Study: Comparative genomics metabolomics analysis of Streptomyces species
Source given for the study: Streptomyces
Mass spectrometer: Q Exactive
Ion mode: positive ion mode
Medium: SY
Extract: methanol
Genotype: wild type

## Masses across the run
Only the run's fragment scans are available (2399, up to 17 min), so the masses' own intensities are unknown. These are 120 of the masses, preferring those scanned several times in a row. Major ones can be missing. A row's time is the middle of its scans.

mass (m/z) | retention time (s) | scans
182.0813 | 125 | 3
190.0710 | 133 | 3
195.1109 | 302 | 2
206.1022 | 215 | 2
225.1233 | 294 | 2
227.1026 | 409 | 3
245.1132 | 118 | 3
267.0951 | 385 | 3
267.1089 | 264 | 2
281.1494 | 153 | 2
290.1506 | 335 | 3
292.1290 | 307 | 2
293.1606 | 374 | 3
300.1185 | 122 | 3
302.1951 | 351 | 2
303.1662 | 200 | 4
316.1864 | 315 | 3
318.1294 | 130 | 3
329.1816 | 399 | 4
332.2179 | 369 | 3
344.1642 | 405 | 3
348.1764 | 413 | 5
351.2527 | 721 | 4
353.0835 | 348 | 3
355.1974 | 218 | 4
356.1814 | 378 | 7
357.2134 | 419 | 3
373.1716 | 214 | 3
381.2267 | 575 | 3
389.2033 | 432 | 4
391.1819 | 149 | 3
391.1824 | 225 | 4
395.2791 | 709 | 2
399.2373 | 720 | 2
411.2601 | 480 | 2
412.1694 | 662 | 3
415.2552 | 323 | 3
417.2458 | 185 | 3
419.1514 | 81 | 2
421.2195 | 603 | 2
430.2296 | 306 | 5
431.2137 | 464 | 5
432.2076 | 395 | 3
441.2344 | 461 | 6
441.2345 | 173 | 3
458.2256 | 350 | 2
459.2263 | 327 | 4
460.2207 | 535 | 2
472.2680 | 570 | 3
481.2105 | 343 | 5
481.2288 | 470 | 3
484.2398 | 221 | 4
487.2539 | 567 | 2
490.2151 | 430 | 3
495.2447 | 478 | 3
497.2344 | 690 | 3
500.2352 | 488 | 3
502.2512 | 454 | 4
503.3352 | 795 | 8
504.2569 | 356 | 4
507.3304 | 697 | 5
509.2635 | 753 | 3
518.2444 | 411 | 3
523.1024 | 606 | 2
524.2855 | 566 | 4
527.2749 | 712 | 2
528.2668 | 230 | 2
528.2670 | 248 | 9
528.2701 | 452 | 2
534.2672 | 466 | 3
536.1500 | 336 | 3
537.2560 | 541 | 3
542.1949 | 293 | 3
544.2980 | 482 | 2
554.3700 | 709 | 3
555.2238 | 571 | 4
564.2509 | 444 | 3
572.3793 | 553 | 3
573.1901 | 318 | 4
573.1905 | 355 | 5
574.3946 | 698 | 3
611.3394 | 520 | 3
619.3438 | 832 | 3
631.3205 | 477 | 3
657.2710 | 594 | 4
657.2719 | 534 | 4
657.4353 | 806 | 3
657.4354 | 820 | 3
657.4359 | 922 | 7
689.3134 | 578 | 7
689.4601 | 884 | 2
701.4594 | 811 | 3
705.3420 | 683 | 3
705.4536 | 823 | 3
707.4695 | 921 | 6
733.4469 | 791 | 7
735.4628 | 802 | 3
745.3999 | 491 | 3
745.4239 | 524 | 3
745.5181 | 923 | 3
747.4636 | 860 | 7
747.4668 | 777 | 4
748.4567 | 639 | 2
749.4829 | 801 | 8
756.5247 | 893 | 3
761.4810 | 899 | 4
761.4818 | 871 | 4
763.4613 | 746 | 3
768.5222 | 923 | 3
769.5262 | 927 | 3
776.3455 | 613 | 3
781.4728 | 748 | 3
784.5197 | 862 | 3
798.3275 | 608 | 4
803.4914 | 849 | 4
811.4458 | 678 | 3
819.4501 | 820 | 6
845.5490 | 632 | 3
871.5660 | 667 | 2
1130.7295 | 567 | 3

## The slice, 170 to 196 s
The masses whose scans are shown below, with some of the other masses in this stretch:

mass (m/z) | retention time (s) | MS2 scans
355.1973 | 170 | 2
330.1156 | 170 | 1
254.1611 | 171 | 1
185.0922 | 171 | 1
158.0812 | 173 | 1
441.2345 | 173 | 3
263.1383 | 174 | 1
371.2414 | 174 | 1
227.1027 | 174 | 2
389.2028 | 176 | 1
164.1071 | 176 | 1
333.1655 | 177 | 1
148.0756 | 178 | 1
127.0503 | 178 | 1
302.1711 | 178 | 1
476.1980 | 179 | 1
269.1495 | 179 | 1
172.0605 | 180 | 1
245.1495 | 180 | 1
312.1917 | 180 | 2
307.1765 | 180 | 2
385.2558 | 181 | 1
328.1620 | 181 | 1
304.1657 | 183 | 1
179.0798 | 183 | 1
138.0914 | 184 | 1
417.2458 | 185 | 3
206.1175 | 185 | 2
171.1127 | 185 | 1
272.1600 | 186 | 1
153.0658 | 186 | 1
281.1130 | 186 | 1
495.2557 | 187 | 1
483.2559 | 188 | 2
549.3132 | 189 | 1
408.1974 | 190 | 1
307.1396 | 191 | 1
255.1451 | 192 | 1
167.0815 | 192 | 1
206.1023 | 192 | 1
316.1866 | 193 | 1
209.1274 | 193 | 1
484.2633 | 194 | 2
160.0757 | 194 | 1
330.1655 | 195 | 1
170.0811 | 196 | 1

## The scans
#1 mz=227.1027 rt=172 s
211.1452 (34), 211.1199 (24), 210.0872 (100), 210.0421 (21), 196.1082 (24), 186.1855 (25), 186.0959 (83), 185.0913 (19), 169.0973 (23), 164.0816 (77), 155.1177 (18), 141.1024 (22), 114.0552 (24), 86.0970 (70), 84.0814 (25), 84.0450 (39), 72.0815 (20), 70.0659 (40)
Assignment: Composition C10H15N2O4+; not identified further. This scan alone may not settle the call.

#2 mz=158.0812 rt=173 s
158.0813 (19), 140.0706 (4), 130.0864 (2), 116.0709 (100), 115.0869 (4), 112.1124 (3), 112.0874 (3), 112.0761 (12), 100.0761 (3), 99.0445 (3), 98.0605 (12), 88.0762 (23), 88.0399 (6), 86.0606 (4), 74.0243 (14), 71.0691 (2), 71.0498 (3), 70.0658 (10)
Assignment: Composition C7H12NO3+; not identified further. Confidence 1.00.
Fragment ions:
  158.0813: C7H12NO3+ (precursor)
  116.0709: C5H10NO2+ (C2H2O lost)
  112.0761: C6H10NO+ (CH2O2 lost)
  98.0605: C5H8NO+ (C2H4O2 lost)
  88.0762: C4H10NO+ (C3H2O2 lost)
  88.0399: C3H6NO2+ (C4H6O lost)
  86.0606: C4H8NO+ (C3H4O2 lost)
  74.0243: C2H4NO2+ (C5H8O lost)
  70.0658: C4H8N+ (C3H4O3 lost)

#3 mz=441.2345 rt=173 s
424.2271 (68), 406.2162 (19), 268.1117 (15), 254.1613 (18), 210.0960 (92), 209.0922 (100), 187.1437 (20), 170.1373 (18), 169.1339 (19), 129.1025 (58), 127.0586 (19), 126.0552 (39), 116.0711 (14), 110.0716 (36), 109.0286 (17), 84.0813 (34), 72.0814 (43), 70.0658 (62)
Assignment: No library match. No confident formula. By mass alone: 169.1339 C9H17N2O+, 129.1025 C6H13N2O+, 126.0552 C6H8NO2+, 116.0711 C5H10NO2+, 110.0716 C5H8N3+, 109.0286 C6H5O2+, 84.0813 C5H10N+. Possible markers: 110.0716 (histidine immonium), 84.0813 (lysine or pipecolate immonium).

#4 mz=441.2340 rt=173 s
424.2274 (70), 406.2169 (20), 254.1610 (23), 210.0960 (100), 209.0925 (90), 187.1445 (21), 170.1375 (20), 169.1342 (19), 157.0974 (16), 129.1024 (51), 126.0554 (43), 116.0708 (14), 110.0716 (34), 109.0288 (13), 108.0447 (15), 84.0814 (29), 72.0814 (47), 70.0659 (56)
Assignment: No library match. No confident formula. By mass alone: 169.1342 C9H17N2O+, 157.0974 C7H13N2O2+, 129.1024 C6H13N2O+, 126.0554 C6H8NO2+, 116.0708 C5H10NO2+, 110.0716 C5H8N3+, 109.0288 C6H5O2+, 108.0447 C6H6NO+, 84.0814 C5H10N+. Possible markers: 110.0716 (histidine immonium), 84.0814 (lysine or pipecolate immonium).

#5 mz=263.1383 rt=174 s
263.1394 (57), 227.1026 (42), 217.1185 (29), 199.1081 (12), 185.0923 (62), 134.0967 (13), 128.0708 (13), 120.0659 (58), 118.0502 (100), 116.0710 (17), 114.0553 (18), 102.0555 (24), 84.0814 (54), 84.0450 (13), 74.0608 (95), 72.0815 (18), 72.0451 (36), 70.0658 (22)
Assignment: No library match. No confident formula. Mass differences fit C6H6 to 185.0923, C5H7NO3 to 134.0967. By mass alone: 134.0967 C9H12N+, 128.0708 C6H10NO2+, 120.0659 C4H10NO3+, 118.0502 C4H8NO3+, 116.0710 C5H10NO2+, 114.0553 C5H8NO2+, 102.0555 C4H8NO2+, 84.0814 C5H10N+, 84.0450 C4H6NO+. Possible markers: 84.0814 (lysine or pipecolate immonium).

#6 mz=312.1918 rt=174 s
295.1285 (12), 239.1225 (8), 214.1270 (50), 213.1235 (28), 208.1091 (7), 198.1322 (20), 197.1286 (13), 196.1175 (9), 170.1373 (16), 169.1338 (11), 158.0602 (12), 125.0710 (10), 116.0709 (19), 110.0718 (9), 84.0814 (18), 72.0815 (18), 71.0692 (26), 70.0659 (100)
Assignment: Likely Val-pro-pro, CC(C)C(N)C(=O)N1CCCC1C(=O)N1CCCC1C(=O)O or a close isomer (C15H25N3O4, [M+H]+). Confidence 0.73.
Possible structures for C15H25N3O4 [M+H]+ (probability):
  Val-pro-pro, CC(C)C(N)C(=O)N1CCCC1C(=O)N1CCCC1C(=O)O, p=18%
  not listed, p=82%
Fragment ions:
  213.1235: C10H17N2O3+ (C5H9NO lost)
  208.1091: C10H14N3O2+ (C5H12O2 lost)
  197.1286: C10H17N2O2+ (C5H9NO2 lost)
  169.1338: C9H17N2O+ (C6H9NO3 lost)
  158.0602: C10H8NO+
  125.0710: C6H9N2O+ (C9H17NO3 lost)
  116.0709: C5H10NO2+ (C10H16N2O2 lost)
  110.0718: C5H8N3+
  84.0814: C5H10N+
  72.0815: C4H10N+
  70.0659: C4H8N+

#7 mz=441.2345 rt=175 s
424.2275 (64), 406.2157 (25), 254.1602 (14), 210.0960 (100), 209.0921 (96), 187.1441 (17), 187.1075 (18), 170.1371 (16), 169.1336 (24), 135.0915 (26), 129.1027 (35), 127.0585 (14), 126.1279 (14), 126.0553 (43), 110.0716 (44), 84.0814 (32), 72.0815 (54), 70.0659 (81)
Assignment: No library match. No confident formula. By mass alone: 169.1336 C9H17N2O+, 135.0915 C8H11N2+, 129.1027 C6H13N2O+, 126.1279 C8H16N+, 126.0553 C6H8NO2+, 110.0716 C5H8N3+. Possible markers: 110.0716 (histidine immonium).

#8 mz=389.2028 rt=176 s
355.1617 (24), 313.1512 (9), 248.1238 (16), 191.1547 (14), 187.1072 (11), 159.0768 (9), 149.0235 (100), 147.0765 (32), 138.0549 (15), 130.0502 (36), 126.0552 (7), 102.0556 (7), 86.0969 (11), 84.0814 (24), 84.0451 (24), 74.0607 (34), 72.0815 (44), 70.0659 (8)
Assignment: C16H29N4O7+; most likely C16H28N4O7 as [M+H]+. No structure assigned. Confidence 0.92.
Fragment ions:
  355.1617: C15H23N4O6+
  313.1512: C13H21N4O5+ (C3H8O2 lost)
  248.1238: C9H18N3O5+ (C7H11NO2 lost)
  191.1547: C12H19N2+ (C4H10N2O7 lost)
  187.1072: C8H15N2O3+
  159.0768: C6H11N2O3+
  149.0235: C8H5O3+
  147.0765: C5H11N2O3+
  138.0549: C7H8NO2+
  130.0502: C5H8NO3+
  126.0552: C6H8NO2+
  102.0556: C4H8NO2+
  86.0969: C5H12N+
  84.0814: C5H10N+
  84.0451: C4H6NO+
  74.0607: C3H8NO+
  72.0815: C4H10N+
  70.0659: C4H8N+

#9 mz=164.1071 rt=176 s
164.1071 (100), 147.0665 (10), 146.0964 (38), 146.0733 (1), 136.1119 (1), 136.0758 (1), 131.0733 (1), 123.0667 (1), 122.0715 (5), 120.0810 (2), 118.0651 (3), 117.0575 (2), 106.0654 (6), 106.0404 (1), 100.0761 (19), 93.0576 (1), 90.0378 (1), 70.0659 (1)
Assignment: C10H14NO+; most likely C10H13NO as [M+H]+. No structure assigned. Confidence 0.86.
Fragment ions:
  164.1071: C10H14NO+ (precursor)
  146.0964: C10H12N+ (H2O lost)
  120.0810: C8H10N+ (C2H4O lost)
  118.0651: C8H8N+ (C2H6O lost)
  106.0654: C7H8N+ (C3H6O lost)
  100.0761: C5H10NO+ (C5H4 lost)

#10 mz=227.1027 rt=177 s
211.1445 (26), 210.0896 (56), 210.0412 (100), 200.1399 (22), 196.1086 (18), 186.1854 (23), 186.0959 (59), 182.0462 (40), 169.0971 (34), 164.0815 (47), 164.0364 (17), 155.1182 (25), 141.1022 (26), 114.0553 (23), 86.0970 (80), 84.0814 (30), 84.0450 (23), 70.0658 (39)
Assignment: Composition C10H15N2O4+; not identified further. This scan alone may not settle the call.

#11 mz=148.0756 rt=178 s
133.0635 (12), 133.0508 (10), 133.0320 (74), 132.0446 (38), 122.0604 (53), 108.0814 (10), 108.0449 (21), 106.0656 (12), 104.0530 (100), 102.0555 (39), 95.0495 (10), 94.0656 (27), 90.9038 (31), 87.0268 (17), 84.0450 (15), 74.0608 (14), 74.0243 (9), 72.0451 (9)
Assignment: C9H10NO+; most likely C9H9NO as [M+H]+. No structure assigned. Some main peaks are unassigned, so the spectrum may be mixed.

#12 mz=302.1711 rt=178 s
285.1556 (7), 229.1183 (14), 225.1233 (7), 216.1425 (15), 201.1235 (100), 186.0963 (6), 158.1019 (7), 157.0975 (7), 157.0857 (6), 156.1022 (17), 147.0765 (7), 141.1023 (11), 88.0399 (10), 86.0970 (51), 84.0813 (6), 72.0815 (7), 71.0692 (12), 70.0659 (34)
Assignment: C13H24N3O5+; most likely C13H23N3O5 as [M+H]+. No structure assigned. Confidence 0.83. Class: Carboxylic acids and derivatives.
Fragment ions:
  229.1183: C10H17N2O4+ (C3H7NO lost)
  225.1233: C11H17N2O3+ (C2H7NO2 lost)
  201.1235: C9H17N2O3+ (C4H7NO2 lost)
  157.0975: C7H13N2O2+ (C6H11NO3 lost)
  157.0857: C8H13O3+ (C5H11N3O2 lost)
  156.1022: C8H14NO2+ (C5H10N2O3 lost)
  147.0765: C5H11N2O3+ (C8H13NO2 lost)
  141.1023: C7H13N2O+ (C6H11NO4 lost)
  88.0399: C3H6NO2+
  86.0970: C5H12N+
  84.0813: C5H10N+
  72.0815: C4H10N+
  70.0659: C4H8N+

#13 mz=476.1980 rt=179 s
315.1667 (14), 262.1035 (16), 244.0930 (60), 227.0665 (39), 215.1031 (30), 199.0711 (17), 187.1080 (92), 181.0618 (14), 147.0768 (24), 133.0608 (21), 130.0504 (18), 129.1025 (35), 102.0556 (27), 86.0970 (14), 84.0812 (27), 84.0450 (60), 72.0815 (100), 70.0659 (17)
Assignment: C18H30N5O10+; most likely C18H29N5O10 as [M+H]+. No structure assigned. Confidence 0.94. Class: Polypeptides.
Possible structures for C18H29N5O10 [M+H]+ (probability):
  CC(C)C(NC(=O)C(N)CC(=O)O)C(=O)NC(CCC(=O)O)C(=O)NC(CC(N)=O)C(=O)O (in silico), p=20%
  not listed, p=80%
Fragment ions:
  315.1667: C13H23N4O5+ (C5H7NO5 lost)
  262.1035: C9H16N3O6+
  244.0930: C9H14N3O5+
  227.0665: C9H11N2O5+
  215.1031: C9H15N2O4+
  199.0711: C8H11N2O4+
  187.1080: C8H15N2O3+
  181.0618: C8H9N2O3+
  147.0768: C5H11N2O3+
  133.0608: C4H9N2O3+
  130.0504: C5H8NO3+
  129.1025: C6H13N2O+
  102.0556: C4H8NO2+
  86.0970: C5H12N+
  84.0812: C5H10N+
  84.0450: C4H6NO+
  72.0815: C4H10N+
  70.0659: C4H8N+

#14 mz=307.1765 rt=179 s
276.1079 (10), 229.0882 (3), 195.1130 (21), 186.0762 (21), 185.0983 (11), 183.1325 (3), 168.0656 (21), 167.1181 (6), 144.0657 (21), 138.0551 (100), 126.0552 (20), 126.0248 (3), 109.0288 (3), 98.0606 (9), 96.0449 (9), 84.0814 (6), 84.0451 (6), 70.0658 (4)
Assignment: Formula only (level 4): C15H22N4O3, [M+H]+.
Fragment ions:
  195.1130: C10H15N2O2+ (C5H8N2O lost)
  168.0656: C8H10NO3+ (C7H13N3 lost)
  167.1181: C9H15N2O+ (C6H8N2O2 lost)
  144.0657: C6H10NO3+ (C9H13N3 lost)
  138.0551: C7H8NO2+ (C8H15N3O lost)
  126.0552: C6H8NO2+ (C9H15N3O lost)
  98.0606: C5H8NO+
  96.0449: C5H6NO+
  84.0814: C5H10N+
  84.0451: C4H6NO+

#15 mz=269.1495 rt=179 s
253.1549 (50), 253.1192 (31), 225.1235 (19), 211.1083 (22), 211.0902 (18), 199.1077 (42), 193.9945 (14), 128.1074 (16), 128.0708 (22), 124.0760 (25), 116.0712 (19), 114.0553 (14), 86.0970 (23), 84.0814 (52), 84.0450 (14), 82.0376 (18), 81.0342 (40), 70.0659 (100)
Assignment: Tentative composition C13H21N2O4+. Confidence 0.60.
Fragment ions:
  253.1192: C12H17N2O4+ (CH4 lost)
  225.1235: C11H17N2O3+ (C2H4O lost)
  211.1083: C10H15N2O3+ (C3H6O lost)
  199.1077: C9H15N2O3+ (C4H6O lost)
  128.1074: C7H14NO+ (C6H7NO3 lost)
  128.0708: C6H10NO2+ (C7H11NO2 lost)
  124.0760: C7H10NO+ (C6H11NO3 lost)
  116.0712: C5H10NO2+ (C8H11NO2 lost)
  114.0553: C5H8NO2+ (C8H13NO2 lost)
  86.0970: C5H12N+ (C8H9NO4 lost)
  84.0814: C5H10N+ (C8H11NO4 lost)
  84.0450: C4H6NO+ (C9H15NO3 lost)
  81.0342: C5H5O+ (C8H16N2O3 lost)
  70.0659: C4H8N+ (C9H13NO4 lost)

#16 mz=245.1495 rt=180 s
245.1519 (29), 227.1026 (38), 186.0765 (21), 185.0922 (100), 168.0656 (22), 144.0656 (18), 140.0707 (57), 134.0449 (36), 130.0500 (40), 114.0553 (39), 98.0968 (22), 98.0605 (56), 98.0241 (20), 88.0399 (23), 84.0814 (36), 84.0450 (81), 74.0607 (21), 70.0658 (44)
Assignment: C11H21N2O4+; most likely C11H20N2O4 as [M+H]+. No structure assigned. Confidence 0.84.
Fragment ions:
  245.1519: C11H21N2O4+ (precursor)
  186.0765: C8H12NO4+ (C3H9N lost)
  185.0922: C8H13N2O3+ (C3H8O lost)
  168.0656: C8H10NO3+
  144.0656: C6H10NO3+ (C5H11NO lost)
  140.0707: C7H10NO2+ (C4H11NO2 lost)
  134.0449: C4H8NO4+ (C7H13N lost)
  130.0500: C5H8NO3+ (C6H13NO lost)
  114.0553: C5H8NO2+ (C6H13NO2 lost)
  98.0968: C6H12N+ (C5H9NO4 lost)
  98.0605: C5H8NO+ (C6H13NO3 lost)
  98.0241: C4H4NO2+ (C7H17NO2 lost)
  88.0399: C3H6NO2+ (C8H15NO2 lost)
  84.0814: C5H10N+ (C6H11NO4 lost)
  84.0450: C4H6NO+ (C7H15NO3 lost)
  74.0607: C3H8NO+ (C8H13NO3 lost)
  70.0658: C4H8N+ (C7H13NO4 lost)

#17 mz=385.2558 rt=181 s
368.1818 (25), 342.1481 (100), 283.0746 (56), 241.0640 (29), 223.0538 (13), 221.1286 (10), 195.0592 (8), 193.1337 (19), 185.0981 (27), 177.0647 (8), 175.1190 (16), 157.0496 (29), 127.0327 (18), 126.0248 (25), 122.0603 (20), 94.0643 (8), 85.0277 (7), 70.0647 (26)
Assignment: Composition C17H33N6O4+; not identified further. This scan alone may not settle the call. Some main peaks are unassigned, so the spectrum may be mixed.

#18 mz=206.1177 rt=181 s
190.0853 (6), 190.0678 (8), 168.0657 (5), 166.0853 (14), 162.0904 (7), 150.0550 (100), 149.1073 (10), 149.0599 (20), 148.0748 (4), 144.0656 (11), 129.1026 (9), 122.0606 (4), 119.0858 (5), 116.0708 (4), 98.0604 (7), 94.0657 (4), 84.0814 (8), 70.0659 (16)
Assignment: Composition C12H16NO2+; not identified further. Confidence 0.95.
Fragment ions:
  150.0550: C8H8NO2+ (C4H8 lost)
  149.0599: C9H9O2+ (C3H7N lost)
  122.0606: C7H8NO+ (C5H8O lost)
  119.0858: C9H11+ (C3H5NO2 lost)
  98.0604: C5H8NO+ (C7H8O lost)
  94.0657: C6H8N+ (C6H8O2 lost)
  84.0814: C5H10N+ (C7H6O2 lost)
  70.0659: C4H8N+ (C8H8O2 lost)

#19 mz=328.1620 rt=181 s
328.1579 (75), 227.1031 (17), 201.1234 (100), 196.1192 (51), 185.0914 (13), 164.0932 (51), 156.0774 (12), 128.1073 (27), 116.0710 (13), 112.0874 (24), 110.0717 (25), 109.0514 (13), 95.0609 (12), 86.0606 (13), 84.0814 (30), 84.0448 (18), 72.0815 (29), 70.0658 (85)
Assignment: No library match. No confident formula. Mass differences fit C5H8O4 to 196.1192. By mass alone: 164.0932 C7H10N5+, 156.0774 C6H10N3O2+, 128.1073 C7H14NO+, 116.0710 C5H10NO2+, 112.0874 C5H10N3+, 110.0717 C5H8N3+, 109.0514 C4H5N4+, 95.0609 C5H7N2+, 86.0606 C4H8NO+, 84.0814 C5H10N+, 84.0448 C4H6NO+. Possible markers: 110.0717 (histidine immonium), 84.0814 (lysine or pipecolate immonium), 84.0448 (glutamate or glutamine fragment).

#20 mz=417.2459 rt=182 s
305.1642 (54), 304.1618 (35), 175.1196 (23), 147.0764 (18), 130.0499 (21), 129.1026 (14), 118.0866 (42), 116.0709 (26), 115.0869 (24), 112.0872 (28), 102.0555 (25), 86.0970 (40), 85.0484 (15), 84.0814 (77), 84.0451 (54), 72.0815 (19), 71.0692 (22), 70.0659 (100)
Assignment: C17H33N6O6+; most likely C17H32N6O6 as [M+H]+. No structure assigned. Confidence 0.93. Class: Polypeptides. This scan alone may not settle the call.
Fragment ions:
  304.1618: C11H22N5O5+ (C6H11NO lost)
  175.1196: C6H15N4O2+
  147.0764: C5H11N2O3+
  130.0499: C5H8NO3+
  129.1026: C6H13N2O+
  118.0866: C5H12NO2+
  116.0709: C5H10NO2+
  115.0869: C5H11N2O+
  112.0872: C5H10N3+
  102.0555: C4H8NO2+
  86.0970: C5H12N+
  84.0814: C5H10N+
  84.0451: C4H6NO+
  72.0815: C4H10N+
  70.0659: C4H8N+

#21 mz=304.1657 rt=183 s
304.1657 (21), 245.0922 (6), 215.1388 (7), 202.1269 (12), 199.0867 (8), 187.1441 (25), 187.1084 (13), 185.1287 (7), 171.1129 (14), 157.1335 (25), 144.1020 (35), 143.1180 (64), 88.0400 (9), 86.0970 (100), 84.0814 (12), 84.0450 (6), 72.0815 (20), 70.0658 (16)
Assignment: Tentative composition C16H22N3O3+. The call may need more than this one scan. Confidence 0.56.
Possible structures for C16H21N3O3 [M+H]+ (probability):
  tryptophylvaline, CC(C)C(NC(=O)C(N)Cc1c[nH]c2ccccc12)C(=O)O, p=38%
  not listed, p=62%
Fragment ions:
  304.1657: C16H22N3O3+ (precursor)
  245.0922: C13H13N2O3+ (C3H9N lost)
  215.1388: C10H19N2O3+ (C6H3N lost)
  199.0867: C12H11N2O+ (C4H11NO2 lost)
  187.1084: C8H15N2O3+ (C8H7N lost)
  185.1287: C9H17N2O2+ (C7H5NO lost)
  171.1129: C8H15N2O2+ (C8H7NO lost)
  157.1335: C8H17N2O+ (C8H5NO2 lost)
  144.1020: C7H14NO2+ (C9H8N2O lost)
  143.1180: C7H15N2O+ (C9H7NO2 lost)
  88.0400: C3H6NO2+
  86.0970: C5H12N+
  84.0814: C5H10N+
  84.0450: C4H6NO+
  72.0815: C4H10N+
  70.0658: C4H8N+

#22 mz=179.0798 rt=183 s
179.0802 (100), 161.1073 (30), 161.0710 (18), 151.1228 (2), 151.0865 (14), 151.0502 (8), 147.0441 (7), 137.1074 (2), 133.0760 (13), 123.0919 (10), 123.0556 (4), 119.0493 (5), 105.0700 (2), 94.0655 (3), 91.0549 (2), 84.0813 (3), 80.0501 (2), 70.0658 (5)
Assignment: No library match. No confident formula. By mass alone: 151.0865 C8H11N2O+, 151.0502 C7H7N2O2+, 133.0760 C8H9N2+, 123.0919 C7H11N2+, 123.0556 C6H7N2O+, 105.0700 C8H9+, 94.0655 C6H8N+, 84.0813 C5H10N+, 80.0501 C5H6N+.

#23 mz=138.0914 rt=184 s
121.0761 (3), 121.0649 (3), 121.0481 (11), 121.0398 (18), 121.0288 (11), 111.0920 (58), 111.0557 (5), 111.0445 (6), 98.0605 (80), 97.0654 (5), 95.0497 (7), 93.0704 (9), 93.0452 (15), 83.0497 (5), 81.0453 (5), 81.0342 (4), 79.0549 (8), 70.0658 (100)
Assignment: Tentative composition C8H12NO+. This scan alone may not settle the call. Confidence 0.85.
Fragment ions:
  98.0605: C5H8NO+ (C3H4 lost)
  97.0654: C6H9O+ (C2H3N lost)
  95.0497: C6H7O+ (C2H5N lost)
  93.0704: C7H9+ (CH3NO lost)
  83.0497: C5H7O+ (C3H5N lost)
  79.0549: C6H7+ (C2H5NO lost)
  70.0658: C4H8N+ (C4H4O lost)

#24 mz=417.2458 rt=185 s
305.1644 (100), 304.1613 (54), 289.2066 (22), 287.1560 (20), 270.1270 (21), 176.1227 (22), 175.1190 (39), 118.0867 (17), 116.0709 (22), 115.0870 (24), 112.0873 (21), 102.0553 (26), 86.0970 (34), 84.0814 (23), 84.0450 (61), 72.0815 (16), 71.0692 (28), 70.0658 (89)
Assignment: C17H33N6O6+; most likely C17H32N6O6 as [M+H]+. No structure assigned. Confidence 0.91. Class: Polypeptides.
Fragment ions:
  304.1613: C11H22N5O5+ (C6H11NO lost)
  175.1190: C6H15N4O2+
  118.0867: C5H12NO2+
  116.0709: C5H10NO2+
  115.0870: C5H11N2O+
  112.0873: C5H10N3+
  102.0553: C4H8NO2+
  86.0970: C5H12N+
  84.0814: C5H10N+
  84.0450: C4H6NO+
  72.0815: C4H10N+
  70.0658: C4H8N+

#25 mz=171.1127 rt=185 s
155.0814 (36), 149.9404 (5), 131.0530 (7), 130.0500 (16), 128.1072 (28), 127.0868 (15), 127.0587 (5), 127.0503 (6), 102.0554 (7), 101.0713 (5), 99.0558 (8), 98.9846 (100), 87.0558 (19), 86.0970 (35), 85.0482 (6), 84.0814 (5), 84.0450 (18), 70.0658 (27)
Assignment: Tentative composition C8H15N2O2+. Confidence 0.86.
Fragment ions:
  155.0814: C7H11N2O2+ (CH4 lost)
  128.1072: C7H14NO+ (HNCO lost)
  127.0868: C6H11N2O+ (C2H4O lost)
  127.0503: C5H7N2O2+ (C3H8 lost)
  102.0554: C4H8NO2+ (C4H7N lost)
  101.0713: C4H9N2O+ (C4H6O lost)
  99.0558: C4H7N2O+ (C4H8O lost)
  87.0558: C3H7N2O+ (C5H8O lost)
  86.0970: C5H12N+ (C3H3NO2 lost)
  84.0814: C5H10N+ (C3H5NO2 lost)
  84.0450: C4H6NO+ (C4H9NO lost)
  70.0658: C4H8N+ (C4H7NO2 lost)

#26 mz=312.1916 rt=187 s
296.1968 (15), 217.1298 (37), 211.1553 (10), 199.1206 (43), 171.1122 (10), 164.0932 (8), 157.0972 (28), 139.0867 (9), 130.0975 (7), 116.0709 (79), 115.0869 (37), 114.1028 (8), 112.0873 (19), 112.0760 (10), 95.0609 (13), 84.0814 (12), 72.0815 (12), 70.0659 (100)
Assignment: C15H26N3O4+; most likely C15H25N3O4 as [M+H]+. No structure assigned. Confidence 0.80.
Possible structures for C15H25N3O4 [M+H]+ (probability):
  Val-pro-pro, CC(C)C(N)C(=O)N1CCCC1C(=O)N1CCCC1C(=O)O, p=10%
  not listed, p=90%
Fragment ions:
  171.1122: C8H15N2O2+ (C7H11NO2 lost)
  157.0972: C7H13N2O2+ (C8H13NO2 lost)
  139.0867: C7H11N2O+ (C8H15NO3 lost)
  130.0975: C5H12N3O+ (C10H14O3 lost)
  116.0709: C5H10NO2+ (C10H16N2O2 lost)
  115.0869: C5H11N2O+ (C10H15NO3 lost)
  114.1028: C5H12N3+ (C10H14O4 lost)
  112.0873: C5H10N3+
  112.0760: C6H10NO+
  95.0609: C5H7N2+
  84.0814: C5H10N+
  72.0815: C4H10N+
  70.0659: C4H8N+

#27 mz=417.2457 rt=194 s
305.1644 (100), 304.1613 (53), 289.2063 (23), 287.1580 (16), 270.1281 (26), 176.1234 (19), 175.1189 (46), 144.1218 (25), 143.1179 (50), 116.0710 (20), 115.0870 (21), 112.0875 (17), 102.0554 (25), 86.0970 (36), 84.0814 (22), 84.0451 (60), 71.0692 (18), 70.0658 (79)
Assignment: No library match. No confident formula. By mass alone: 143.1179 C7H15N2O+, 116.0710 C5H10NO2+, 115.0870 C5H11N2O+, 112.0875 C5H10N3+, 102.0554 C4H8NO2+, 86.0970 C5H12N+, 84.0814 C5H10N+. Possible markers: 86.0970 (leucine or isoleucine immonium), 84.0814 (lysine or pipecolate immonium).

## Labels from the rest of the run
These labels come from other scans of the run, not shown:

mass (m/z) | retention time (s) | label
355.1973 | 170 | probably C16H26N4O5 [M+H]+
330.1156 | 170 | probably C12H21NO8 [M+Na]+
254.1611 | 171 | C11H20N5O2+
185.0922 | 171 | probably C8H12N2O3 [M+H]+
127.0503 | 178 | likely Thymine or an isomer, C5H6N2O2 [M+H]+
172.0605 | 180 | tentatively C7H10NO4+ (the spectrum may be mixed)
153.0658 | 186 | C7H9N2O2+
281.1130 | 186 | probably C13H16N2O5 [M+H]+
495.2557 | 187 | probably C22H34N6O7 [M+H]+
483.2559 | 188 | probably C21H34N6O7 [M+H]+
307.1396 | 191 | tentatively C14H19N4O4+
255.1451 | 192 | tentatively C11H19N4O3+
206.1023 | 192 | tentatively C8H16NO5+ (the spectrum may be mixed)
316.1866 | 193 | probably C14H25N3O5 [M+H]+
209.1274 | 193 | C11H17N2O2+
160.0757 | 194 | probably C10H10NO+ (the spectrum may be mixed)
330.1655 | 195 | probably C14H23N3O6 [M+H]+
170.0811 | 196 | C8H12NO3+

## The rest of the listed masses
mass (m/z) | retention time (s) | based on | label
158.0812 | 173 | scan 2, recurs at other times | C7H12NO3+ (perhaps background, or a peak's tail)
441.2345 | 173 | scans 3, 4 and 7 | not assigned
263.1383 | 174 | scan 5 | not assigned
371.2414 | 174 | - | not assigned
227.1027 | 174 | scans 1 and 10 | probably C10H15N2O4+
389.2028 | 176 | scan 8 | probably C16H28N4O7 [M+H]+
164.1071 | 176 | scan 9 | probably C10H13NO [M+H]+
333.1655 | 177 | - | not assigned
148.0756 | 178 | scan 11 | probably C9H9NO [M+H]+ (the spectrum may be mixed)
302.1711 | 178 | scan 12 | probably C13H23N3O5 [M+H]+
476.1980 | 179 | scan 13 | probably C18H29N5O10 [M+H]+
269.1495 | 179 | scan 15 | tentatively C13H21N2O4+
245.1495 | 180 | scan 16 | probably C11H20N2O4 [M+H]+
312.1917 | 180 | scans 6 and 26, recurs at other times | likely Val-pro-pro or an isomer, C15H25N3O4 [M+H]+ (perhaps background, or a peak's tail)
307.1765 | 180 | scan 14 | probably C15H22N4O3 [M+H]+
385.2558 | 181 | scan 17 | probably C17H33N6O4+ (the spectrum may be mixed)
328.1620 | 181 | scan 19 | not assigned
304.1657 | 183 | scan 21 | tentatively C16H22N3O3+
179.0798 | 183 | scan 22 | not assigned
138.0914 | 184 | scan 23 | tentatively C8H12NO+
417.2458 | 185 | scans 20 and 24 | probably C17H32N6O6 [M+H]+
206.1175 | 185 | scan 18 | C12H16NO2+
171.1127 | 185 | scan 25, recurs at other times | tentatively C8H15N2O2+ (perhaps background, or a peak's tail)
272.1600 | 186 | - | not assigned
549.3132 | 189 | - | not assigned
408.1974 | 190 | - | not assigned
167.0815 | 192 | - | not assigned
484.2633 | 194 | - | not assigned